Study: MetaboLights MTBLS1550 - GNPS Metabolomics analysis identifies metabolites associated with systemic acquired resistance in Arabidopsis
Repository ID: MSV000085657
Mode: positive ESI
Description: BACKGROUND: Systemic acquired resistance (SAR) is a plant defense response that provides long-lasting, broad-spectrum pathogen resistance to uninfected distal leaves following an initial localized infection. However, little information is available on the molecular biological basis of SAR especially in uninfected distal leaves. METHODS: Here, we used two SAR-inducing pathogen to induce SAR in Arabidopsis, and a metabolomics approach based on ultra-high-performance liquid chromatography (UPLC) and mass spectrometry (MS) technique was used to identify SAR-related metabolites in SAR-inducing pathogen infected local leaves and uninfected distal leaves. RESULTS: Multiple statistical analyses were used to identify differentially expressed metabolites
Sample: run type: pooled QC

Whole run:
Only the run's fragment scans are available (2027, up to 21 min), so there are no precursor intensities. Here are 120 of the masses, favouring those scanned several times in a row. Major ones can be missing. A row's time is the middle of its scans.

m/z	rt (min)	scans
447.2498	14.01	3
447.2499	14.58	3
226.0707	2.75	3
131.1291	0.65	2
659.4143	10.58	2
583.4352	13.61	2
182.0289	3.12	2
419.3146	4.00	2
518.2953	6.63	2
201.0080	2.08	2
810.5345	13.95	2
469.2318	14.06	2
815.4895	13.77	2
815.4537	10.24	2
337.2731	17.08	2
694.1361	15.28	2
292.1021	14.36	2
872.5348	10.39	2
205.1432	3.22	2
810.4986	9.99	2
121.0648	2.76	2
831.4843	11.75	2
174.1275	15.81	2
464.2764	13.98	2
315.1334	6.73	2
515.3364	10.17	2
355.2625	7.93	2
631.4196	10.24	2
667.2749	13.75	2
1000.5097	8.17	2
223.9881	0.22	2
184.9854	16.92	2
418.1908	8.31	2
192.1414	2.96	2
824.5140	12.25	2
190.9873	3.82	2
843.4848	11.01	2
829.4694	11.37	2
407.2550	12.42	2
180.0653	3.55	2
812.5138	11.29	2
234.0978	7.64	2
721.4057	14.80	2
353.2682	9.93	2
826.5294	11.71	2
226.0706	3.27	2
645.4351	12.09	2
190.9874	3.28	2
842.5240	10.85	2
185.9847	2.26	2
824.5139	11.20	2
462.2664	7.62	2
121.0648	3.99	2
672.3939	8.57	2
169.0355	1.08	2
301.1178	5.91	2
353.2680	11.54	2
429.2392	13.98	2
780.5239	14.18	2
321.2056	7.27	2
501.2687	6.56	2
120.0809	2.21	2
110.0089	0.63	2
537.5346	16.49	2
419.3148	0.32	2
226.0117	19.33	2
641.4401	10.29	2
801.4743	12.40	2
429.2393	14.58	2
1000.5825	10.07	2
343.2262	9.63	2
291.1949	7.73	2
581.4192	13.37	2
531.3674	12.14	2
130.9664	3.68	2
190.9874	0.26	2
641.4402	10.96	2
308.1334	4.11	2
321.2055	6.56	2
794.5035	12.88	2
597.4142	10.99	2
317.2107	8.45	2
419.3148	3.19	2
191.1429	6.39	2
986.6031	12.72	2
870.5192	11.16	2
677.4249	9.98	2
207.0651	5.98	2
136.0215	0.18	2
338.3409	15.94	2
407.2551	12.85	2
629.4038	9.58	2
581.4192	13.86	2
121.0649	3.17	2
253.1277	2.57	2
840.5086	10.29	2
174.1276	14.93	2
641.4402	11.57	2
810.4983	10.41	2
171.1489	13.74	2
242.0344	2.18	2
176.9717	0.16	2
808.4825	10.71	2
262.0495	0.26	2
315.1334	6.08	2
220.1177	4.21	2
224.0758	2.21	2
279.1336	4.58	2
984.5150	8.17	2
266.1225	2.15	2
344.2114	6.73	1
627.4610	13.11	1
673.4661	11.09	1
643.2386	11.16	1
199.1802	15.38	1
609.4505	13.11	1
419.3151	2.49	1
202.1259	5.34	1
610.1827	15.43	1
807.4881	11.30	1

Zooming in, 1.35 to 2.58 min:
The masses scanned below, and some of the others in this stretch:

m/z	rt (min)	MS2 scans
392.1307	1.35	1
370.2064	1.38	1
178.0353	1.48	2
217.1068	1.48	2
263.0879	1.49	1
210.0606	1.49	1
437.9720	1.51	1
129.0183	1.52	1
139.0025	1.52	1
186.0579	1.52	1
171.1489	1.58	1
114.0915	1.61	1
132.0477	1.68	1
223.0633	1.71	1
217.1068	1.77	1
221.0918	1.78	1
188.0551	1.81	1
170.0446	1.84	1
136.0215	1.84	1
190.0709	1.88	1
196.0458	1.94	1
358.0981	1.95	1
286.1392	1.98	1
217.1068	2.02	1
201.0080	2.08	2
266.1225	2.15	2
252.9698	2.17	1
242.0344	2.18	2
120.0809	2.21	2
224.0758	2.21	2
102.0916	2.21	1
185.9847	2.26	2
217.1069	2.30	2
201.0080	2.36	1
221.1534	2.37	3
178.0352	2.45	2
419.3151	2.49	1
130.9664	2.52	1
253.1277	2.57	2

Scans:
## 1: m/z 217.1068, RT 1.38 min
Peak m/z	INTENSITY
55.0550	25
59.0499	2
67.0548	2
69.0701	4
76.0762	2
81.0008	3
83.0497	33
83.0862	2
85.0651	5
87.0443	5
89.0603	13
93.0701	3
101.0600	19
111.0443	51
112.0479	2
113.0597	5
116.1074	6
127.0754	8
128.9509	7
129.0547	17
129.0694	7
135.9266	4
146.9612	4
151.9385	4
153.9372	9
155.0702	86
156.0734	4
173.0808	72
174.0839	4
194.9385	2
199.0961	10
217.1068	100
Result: [M+H]+ of C10H16O5; best candidate, uncertain: Lactone G (AA-DEG), O=C1CCCCC(=O)OCCOCCO1.
Structure candidates for C10H16O5 [M+H]+, most likely first: Lactone G (AA-DEG), O=C1CCCCC(=O)OCCOCCO1 0.61 | something else 0.39
Peaks: 55.0550 = C4H7+ | 69.0701 = C5H9+ | 83.0497 = C5H7O+ | 85.0651 = C5H9O+ | 87.0443 = C4H7O2+ | 89.0603 = C4H9O2+ | 93.0701 = C7H9+ | 101.0600 = C5H9O2+ | 111.0443 = C6H7O2+ | 113.0597 = C6H9O2+ | 127.0754 = C7H11O2+ | 129.0547 = C6H9O3+ | 155.0702 = C8H11O3+ | 173.0808 = C8H13O4+ | 199.0961 = C10H15O4+ | 217.1068 = C10H17O5+ (precursor)

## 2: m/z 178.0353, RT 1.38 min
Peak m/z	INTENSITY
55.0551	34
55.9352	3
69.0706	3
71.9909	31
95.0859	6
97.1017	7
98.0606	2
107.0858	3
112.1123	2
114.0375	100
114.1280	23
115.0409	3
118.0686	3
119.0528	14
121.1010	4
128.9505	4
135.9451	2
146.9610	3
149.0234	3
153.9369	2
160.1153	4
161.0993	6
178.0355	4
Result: Best structure, with high confidence: sulforaphane, C[S+]([O-])CCCCN=C=S (C6H11NOS2, [M+H]+). Likely class: Sulfoxides.
Structure candidates for C6H11NOS2 [M+H]+, most likely first: sulforaphane, C[S+]([O-])CCCCN=C=S 0.94 | something else 0.06
Peaks: 55.0551 = C4H7+ | 71.9909 = C2H2NS+ | 114.0375 = C5H8NS+ from *CCCCN=C=S | 119.0528 = C5H11OS+ from *CCCC[S+](C)[O-] | 178.0355 = C6H12NOS2+ (precursor)

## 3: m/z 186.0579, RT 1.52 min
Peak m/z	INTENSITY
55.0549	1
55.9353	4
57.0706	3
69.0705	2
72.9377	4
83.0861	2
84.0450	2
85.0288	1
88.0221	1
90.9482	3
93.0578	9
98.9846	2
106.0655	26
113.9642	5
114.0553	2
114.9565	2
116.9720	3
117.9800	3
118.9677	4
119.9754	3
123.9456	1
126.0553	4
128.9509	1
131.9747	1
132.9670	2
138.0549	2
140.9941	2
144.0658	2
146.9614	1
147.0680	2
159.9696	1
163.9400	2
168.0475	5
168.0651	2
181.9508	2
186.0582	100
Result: C8H12NO2S+; most likely C8H11NO2S as [M+H]+. No structure assigned.
Peaks: 55.0549 = C4H7+ | 57.0706 = C4H9+ | 69.0705 = C5H9+ | 83.0861 = C6H11+ | 84.0450 = C4H6NO+ | 85.0288 = C4H5O2+ | 88.0221 = C3H6NS+ | 93.0578 = C6H7N+• | 106.0655 = C7H8N+ | 113.9642 = C3NO2S+ | 114.0553 = C5H8NO2+ | 126.0553 = C6H8NO2+ | 138.0549 = C7H8NO2+ | 168.0475 = C8H10NOS+ | 186.0582 = C8H12NO2S+ (precursor)

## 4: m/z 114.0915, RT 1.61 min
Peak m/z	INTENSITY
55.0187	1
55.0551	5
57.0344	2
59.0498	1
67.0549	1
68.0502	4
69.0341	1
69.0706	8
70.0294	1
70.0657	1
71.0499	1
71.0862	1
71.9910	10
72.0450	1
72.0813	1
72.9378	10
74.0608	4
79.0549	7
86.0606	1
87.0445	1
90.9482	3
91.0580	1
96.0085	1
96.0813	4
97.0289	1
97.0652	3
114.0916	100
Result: [M+H]+ of C6H11NO; best candidate, uncertain: Caprolactam, OC1=NCCCCC1.
Structure candidates, most likely first: Caprolactam, OC1=NCCCCC1 as [M+H]+ 0.64 | Aminocaproic acid, NCCCCCC(=O)O as [M+H-H2O]+ 0.04 | something else 0.32
Peaks: 55.0187 = C3H3O+ | 55.0551 = C4H7+ | 57.0344 = C3H5O+ | 59.0498 = C3H7O+ | 67.0549 = C5H7+ | 68.0502 = C4H6N+ | 69.0341 = C4H5O+ | 69.0706 = C5H9+ | 70.0294 = C3H4NO+ | 70.0657 = C4H8N+ | 71.0499 = C4H7O+ | 71.0862 = C5H11+ | 72.0450 = C3H6NO+ | 72.0813 = C4H10N+ | 74.0608 = C3H8NO+ | 79.0549 = C6H7+ | 86.0606 = C4H8NO+ | 96.0813 = C6H10N+ | 97.0652 = C6H9O+ | 114.0916 = C6H12NO+ (precursor)

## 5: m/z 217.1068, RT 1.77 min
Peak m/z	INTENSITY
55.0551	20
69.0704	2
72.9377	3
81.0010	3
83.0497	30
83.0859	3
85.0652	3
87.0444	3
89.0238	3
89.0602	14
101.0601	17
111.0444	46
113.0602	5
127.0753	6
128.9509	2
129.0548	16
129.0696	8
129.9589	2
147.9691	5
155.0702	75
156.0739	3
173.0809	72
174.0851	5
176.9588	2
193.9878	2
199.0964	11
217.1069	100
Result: Composition C10H17O5+; not identified further.
Peaks: 55.0551 = C4H7+ | 83.0497 = C5H7O+ | 85.0652 = C5H9O+ | 87.0444 = C4H7O2+ | 89.0602 = C4H9O2+ | 101.0601 = C5H9O2+ | 111.0444 = C6H7O2+ | 113.0602 = C6H9O2+ | 127.0753 = C7H11O2+ | 129.0548 = C6H9O3+ | 155.0702 = C8H11O3+ | 173.0809 = C8H13O4+ | 199.0964 = C10H15O4+ | 217.1069 = C10H17O5+ (precursor)

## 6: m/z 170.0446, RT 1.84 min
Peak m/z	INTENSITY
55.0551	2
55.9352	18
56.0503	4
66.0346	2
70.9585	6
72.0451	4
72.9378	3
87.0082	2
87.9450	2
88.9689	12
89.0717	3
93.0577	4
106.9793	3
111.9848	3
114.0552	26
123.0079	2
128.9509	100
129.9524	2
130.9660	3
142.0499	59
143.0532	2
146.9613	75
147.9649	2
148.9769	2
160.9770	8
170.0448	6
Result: Ion formula probably C7H8NO4+. Some main peaks are unassigned, so the spectrum may be mixed.

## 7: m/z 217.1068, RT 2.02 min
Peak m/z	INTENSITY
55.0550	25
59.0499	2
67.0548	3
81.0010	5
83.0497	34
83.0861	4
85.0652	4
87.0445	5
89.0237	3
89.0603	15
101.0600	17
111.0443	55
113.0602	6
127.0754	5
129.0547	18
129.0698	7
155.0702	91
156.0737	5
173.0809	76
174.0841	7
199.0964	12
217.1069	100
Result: Composition C10H17O5+; not identified further.
Peaks: 55.0550 = C4H7+ | 83.0497 = C5H7O+ | 83.0861 = C6H11+ | 85.0652 = C5H9O+ | 87.0445 = C4H7O2+ | 89.0603 = C4H9O2+ | 101.0600 = C5H9O2+ | 111.0443 = C6H7O2+ | 113.0602 = C6H9O2+ | 127.0754 = C7H11O2+ | 129.0547 = C6H9O3+ | 155.0702 = C8H11O3+ | 173.0809 = C8H13O4+ | 199.0964 = C10H15O4+ | 217.1069 = C10H17O5+ (precursor)

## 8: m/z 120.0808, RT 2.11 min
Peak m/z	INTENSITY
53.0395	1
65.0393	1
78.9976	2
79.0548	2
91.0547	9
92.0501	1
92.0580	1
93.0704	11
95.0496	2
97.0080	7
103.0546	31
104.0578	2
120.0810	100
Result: Composition C8H10N+; not identified further.
Peaks: 79.0548 = C6H7+ | 91.0547 = C7H7+ | 93.0704 = C7H9+ | 103.0546 = C8H7+ | 120.0810 = C8H10N+ (precursor)

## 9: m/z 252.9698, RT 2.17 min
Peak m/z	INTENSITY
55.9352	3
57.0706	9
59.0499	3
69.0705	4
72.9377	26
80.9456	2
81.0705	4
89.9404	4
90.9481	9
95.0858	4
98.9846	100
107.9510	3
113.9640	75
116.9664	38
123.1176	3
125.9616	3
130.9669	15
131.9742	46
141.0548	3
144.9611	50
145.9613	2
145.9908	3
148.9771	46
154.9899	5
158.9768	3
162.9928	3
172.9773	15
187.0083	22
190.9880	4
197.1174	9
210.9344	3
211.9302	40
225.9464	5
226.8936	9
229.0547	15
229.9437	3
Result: Reads as inorganic or metal-containing ion.

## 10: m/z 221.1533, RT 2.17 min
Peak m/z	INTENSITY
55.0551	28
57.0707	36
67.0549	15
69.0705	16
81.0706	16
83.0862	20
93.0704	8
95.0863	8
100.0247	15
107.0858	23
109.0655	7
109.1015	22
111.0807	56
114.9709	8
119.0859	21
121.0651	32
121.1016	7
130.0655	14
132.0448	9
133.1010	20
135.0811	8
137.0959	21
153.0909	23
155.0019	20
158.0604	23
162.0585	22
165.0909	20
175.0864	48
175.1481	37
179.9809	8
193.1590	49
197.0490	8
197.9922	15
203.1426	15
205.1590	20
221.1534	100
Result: Composition C14H21O2+; not identified further.
Peaks: 55.0551 = C4H7+ | 57.0707 = C4H9+ | 67.0549 = C5H7+ | 69.0705 = C5H9+ | 81.0706 = C6H9+ | 83.0862 = C6H11+ | 93.0704 = C7H9+ | 95.0863 = C7H11+ | 107.0858 = C8H11+ | 109.0655 = C7H9O+ | 109.1015 = C8H13+ | 111.0807 = C7H11O+ | 119.0859 = C9H11+ | 121.0651 = C8H9O+ | 121.1016 = C9H13+ | 133.1010 = C10H13+ | 135.0811 = C9H11O+ | 137.0959 = C9H13O+ | 153.0909 = C9H13O2+ | 165.0909 = C10H13O2+ | 175.1481 = C13H19+ | 193.1590 = C13H21O+ | 203.1426 = C14H19O+ | 221.1534 = C14H21O2+ (precursor)

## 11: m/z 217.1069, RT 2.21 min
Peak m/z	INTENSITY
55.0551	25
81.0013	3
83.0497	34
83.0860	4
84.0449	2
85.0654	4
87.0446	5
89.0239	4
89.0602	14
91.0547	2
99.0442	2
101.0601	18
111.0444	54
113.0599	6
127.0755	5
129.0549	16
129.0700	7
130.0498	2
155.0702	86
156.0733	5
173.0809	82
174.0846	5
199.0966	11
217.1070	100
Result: Composition C10H17O5+; not identified further.
Peaks: 55.0551 = C4H7+ | 83.0497 = C5H7O+ | 83.0860 = C6H11+ | 85.0654 = C5H9O+ | 87.0446 = C4H7O2+ | 89.0239 = C3H5O3+ | 89.0602 = C4H9O2+ | 101.0601 = C5H9O2+ | 111.0444 = C6H7O2+ | 113.0599 = C6H9O2+ | 127.0755 = C7H11O2+ | 129.0549 = C6H9O3+ | 155.0702 = C8H11O3+ | 173.0809 = C8H13O4+ | 199.0966 = C10H15O4+ | 217.1070 = C10H17O5+ (precursor)

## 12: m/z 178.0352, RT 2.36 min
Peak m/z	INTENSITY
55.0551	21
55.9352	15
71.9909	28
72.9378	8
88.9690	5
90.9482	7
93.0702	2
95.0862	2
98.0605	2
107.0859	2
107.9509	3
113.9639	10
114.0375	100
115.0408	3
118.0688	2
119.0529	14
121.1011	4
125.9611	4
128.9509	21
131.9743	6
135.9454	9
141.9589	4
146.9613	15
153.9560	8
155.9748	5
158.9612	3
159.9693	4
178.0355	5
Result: Likely sulforaphane, C[S+]([O-])CCCCN=C=S (C6H11NOS2, [M+H]+).
Structure candidates for C6H11NOS2 [M+H]+, most likely first: sulforaphane, C[S+]([O-])CCCCN=C=S 0.75 | something else 0.25
Peaks: 55.0551 = C4H7+ | 71.9909 = C2H2NS+ | 114.0375 = C5H8NS+ from *CCCCN=C=S | 119.0529 = C5H11OS+ from *CCCC[S+](C)[O-] | 178.0355 = C6H12NOS2+ (precursor)

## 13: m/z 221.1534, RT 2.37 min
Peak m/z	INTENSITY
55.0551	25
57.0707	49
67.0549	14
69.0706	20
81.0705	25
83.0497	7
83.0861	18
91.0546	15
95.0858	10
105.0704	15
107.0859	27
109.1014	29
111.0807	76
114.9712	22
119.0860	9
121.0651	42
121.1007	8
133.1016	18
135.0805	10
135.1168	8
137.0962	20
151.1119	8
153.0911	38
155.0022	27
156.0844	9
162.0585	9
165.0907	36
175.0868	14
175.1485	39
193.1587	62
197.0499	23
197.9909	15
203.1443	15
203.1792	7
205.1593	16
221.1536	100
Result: Composition C14H21O2+; not identified further.
Peaks: 55.0551 = C4H7+ | 57.0707 = C4H9+ | 67.0549 = C5H7+ | 69.0706 = C5H9+ | 81.0705 = C6H9+ | 83.0497 = C5H7O+ | 83.0861 = C6H11+ | 91.0546 = C7H7+ | 95.0858 = C7H11+ | 105.0704 = C8H9+ | 107.0859 = C8H11+ | 109.1014 = C8H13+ | 111.0807 = C7H11O+ | 119.0860 = C9H11+ | 121.0651 = C8H9O+ | 121.1007 = C9H13+ | 133.1016 = C10H13+ | 135.0805 = C9H11O+ | 135.1168 = C10H15+ | 137.0962 = C9H13O+ | 151.1119 = C10H15O+ | 153.0911 = C9H13O2+ | 165.0907 = C10H13O2+ | 175.1485 = C13H19+ | 193.1587 = C13H21O+ | 203.1443 = C14H19O+ | 221.1536 = C14H21O2+ (precursor)

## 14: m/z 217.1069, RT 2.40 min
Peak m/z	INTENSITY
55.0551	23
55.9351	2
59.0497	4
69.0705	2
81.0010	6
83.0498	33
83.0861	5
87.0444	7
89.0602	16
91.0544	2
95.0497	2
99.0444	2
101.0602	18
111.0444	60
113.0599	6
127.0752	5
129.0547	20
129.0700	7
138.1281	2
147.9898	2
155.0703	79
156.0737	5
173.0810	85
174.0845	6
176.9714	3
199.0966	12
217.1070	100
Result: Composition C10H17O5+; not identified further.
Peaks: 55.0551 = C4H7+ | 59.0497 = C3H7O+ | 83.0498 = C5H7O+ | 83.0861 = C6H11+ | 87.0444 = C4H7O2+ | 89.0602 = C4H9O2+ | 101.0602 = C5H9O2+ | 111.0444 = C6H7O2+ | 113.0599 = C6H9O2+ | 127.0752 = C7H11O2+ | 129.0547 = C6H9O3+ | 155.0703 = C8H11O3+ | 173.0810 = C8H13O4+ | 199.0966 = C10H15O4+ | 217.1070 = C10H17O5+ (precursor)

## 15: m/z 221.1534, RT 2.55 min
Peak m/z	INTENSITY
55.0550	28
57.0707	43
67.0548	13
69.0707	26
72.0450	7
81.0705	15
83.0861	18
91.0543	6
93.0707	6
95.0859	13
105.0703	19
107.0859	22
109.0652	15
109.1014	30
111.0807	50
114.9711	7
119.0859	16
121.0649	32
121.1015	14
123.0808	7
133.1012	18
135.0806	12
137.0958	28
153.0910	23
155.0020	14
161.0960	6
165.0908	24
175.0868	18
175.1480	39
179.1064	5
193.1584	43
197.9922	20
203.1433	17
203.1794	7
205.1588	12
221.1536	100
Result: Composition C14H21O2+; not identified further.
Peaks: 55.0550 = C4H7+ | 57.0707 = C4H9+ | 67.0548 = C5H7+ | 69.0707 = C5H9+ | 81.0705 = C6H9+ | 83.0861 = C6H11+ | 91.0543 = C7H7+ | 93.0707 = C7H9+ | 95.0859 = C7H11+ | 105.0703 = C8H9+ | 107.0859 = C8H11+ | 109.0652 = C7H9O+ | 109.1014 = C8H13+ | 111.0807 = C7H11O+ | 119.0859 = C9H11+ | 121.0649 = C8H9O+ | 121.1015 = C9H13+ | 123.0808 = C8H11O+ | 133.1012 = C10H13+ | 135.0806 = C9H11O+ | 137.0958 = C9H13O+ | 153.0910 = C9H13O2+ | 161.0960 = C11H13O+ | 165.0908 = C10H13O2+ | 175.1480 = C13H19+ | 179.1064 = C11H15O2+ | 193.1584 = C13H21O+ | 203.1433 = C14H19O+ | 221.1536 = C14H21O2+ (precursor)

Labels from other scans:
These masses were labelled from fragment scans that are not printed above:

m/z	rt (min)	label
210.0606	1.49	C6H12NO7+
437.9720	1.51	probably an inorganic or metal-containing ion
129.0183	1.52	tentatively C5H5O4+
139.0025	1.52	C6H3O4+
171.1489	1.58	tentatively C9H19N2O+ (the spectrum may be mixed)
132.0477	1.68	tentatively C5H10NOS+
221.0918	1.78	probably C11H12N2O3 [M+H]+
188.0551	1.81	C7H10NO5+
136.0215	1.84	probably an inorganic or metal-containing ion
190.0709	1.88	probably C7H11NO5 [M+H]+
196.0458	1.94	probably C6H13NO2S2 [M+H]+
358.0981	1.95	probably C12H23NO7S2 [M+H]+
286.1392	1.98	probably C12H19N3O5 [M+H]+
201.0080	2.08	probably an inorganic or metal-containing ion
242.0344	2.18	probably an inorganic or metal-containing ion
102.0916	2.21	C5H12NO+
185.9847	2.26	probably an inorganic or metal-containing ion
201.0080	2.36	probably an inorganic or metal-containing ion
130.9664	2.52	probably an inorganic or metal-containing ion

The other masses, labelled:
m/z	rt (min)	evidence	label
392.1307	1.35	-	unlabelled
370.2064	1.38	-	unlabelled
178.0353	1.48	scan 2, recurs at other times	sulforaphane, C6H11NOS2 [M+H]+ (perhaps background, or a peak's tail)
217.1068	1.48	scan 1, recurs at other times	tentatively Lactone G (AA-DEG), C10H16O5 [M+H]+, usually a lab contaminant (perhaps background, or a peak's tail)
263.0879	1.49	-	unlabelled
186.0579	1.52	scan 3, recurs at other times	probably C8H11NO2S [M+H]+ (perhaps background, or a peak's tail)
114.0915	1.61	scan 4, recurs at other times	tentatively Caprolactam, C6H11NO [M+H]+, usually a lab contaminant (perhaps background, or a peak's tail)
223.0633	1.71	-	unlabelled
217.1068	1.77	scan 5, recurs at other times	C10H17O5+ (perhaps background, or a peak's tail)
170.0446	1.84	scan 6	tentatively C7H8NO4+ (the spectrum may be mixed)
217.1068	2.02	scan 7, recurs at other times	C10H17O5+ (perhaps background, or a peak's tail)
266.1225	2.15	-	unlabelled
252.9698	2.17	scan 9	probably an inorganic or metal-containing ion
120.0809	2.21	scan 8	C8H10N+
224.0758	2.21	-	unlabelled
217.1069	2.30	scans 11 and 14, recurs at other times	C10H17O5+ (perhaps background, or a peak's tail)
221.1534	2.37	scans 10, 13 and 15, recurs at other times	C14H21O2+ (perhaps background, or a peak's tail)
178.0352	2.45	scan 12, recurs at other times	likely sulforaphane, C6H11NOS2 [M+H]+ (perhaps background, or a peak's tail)
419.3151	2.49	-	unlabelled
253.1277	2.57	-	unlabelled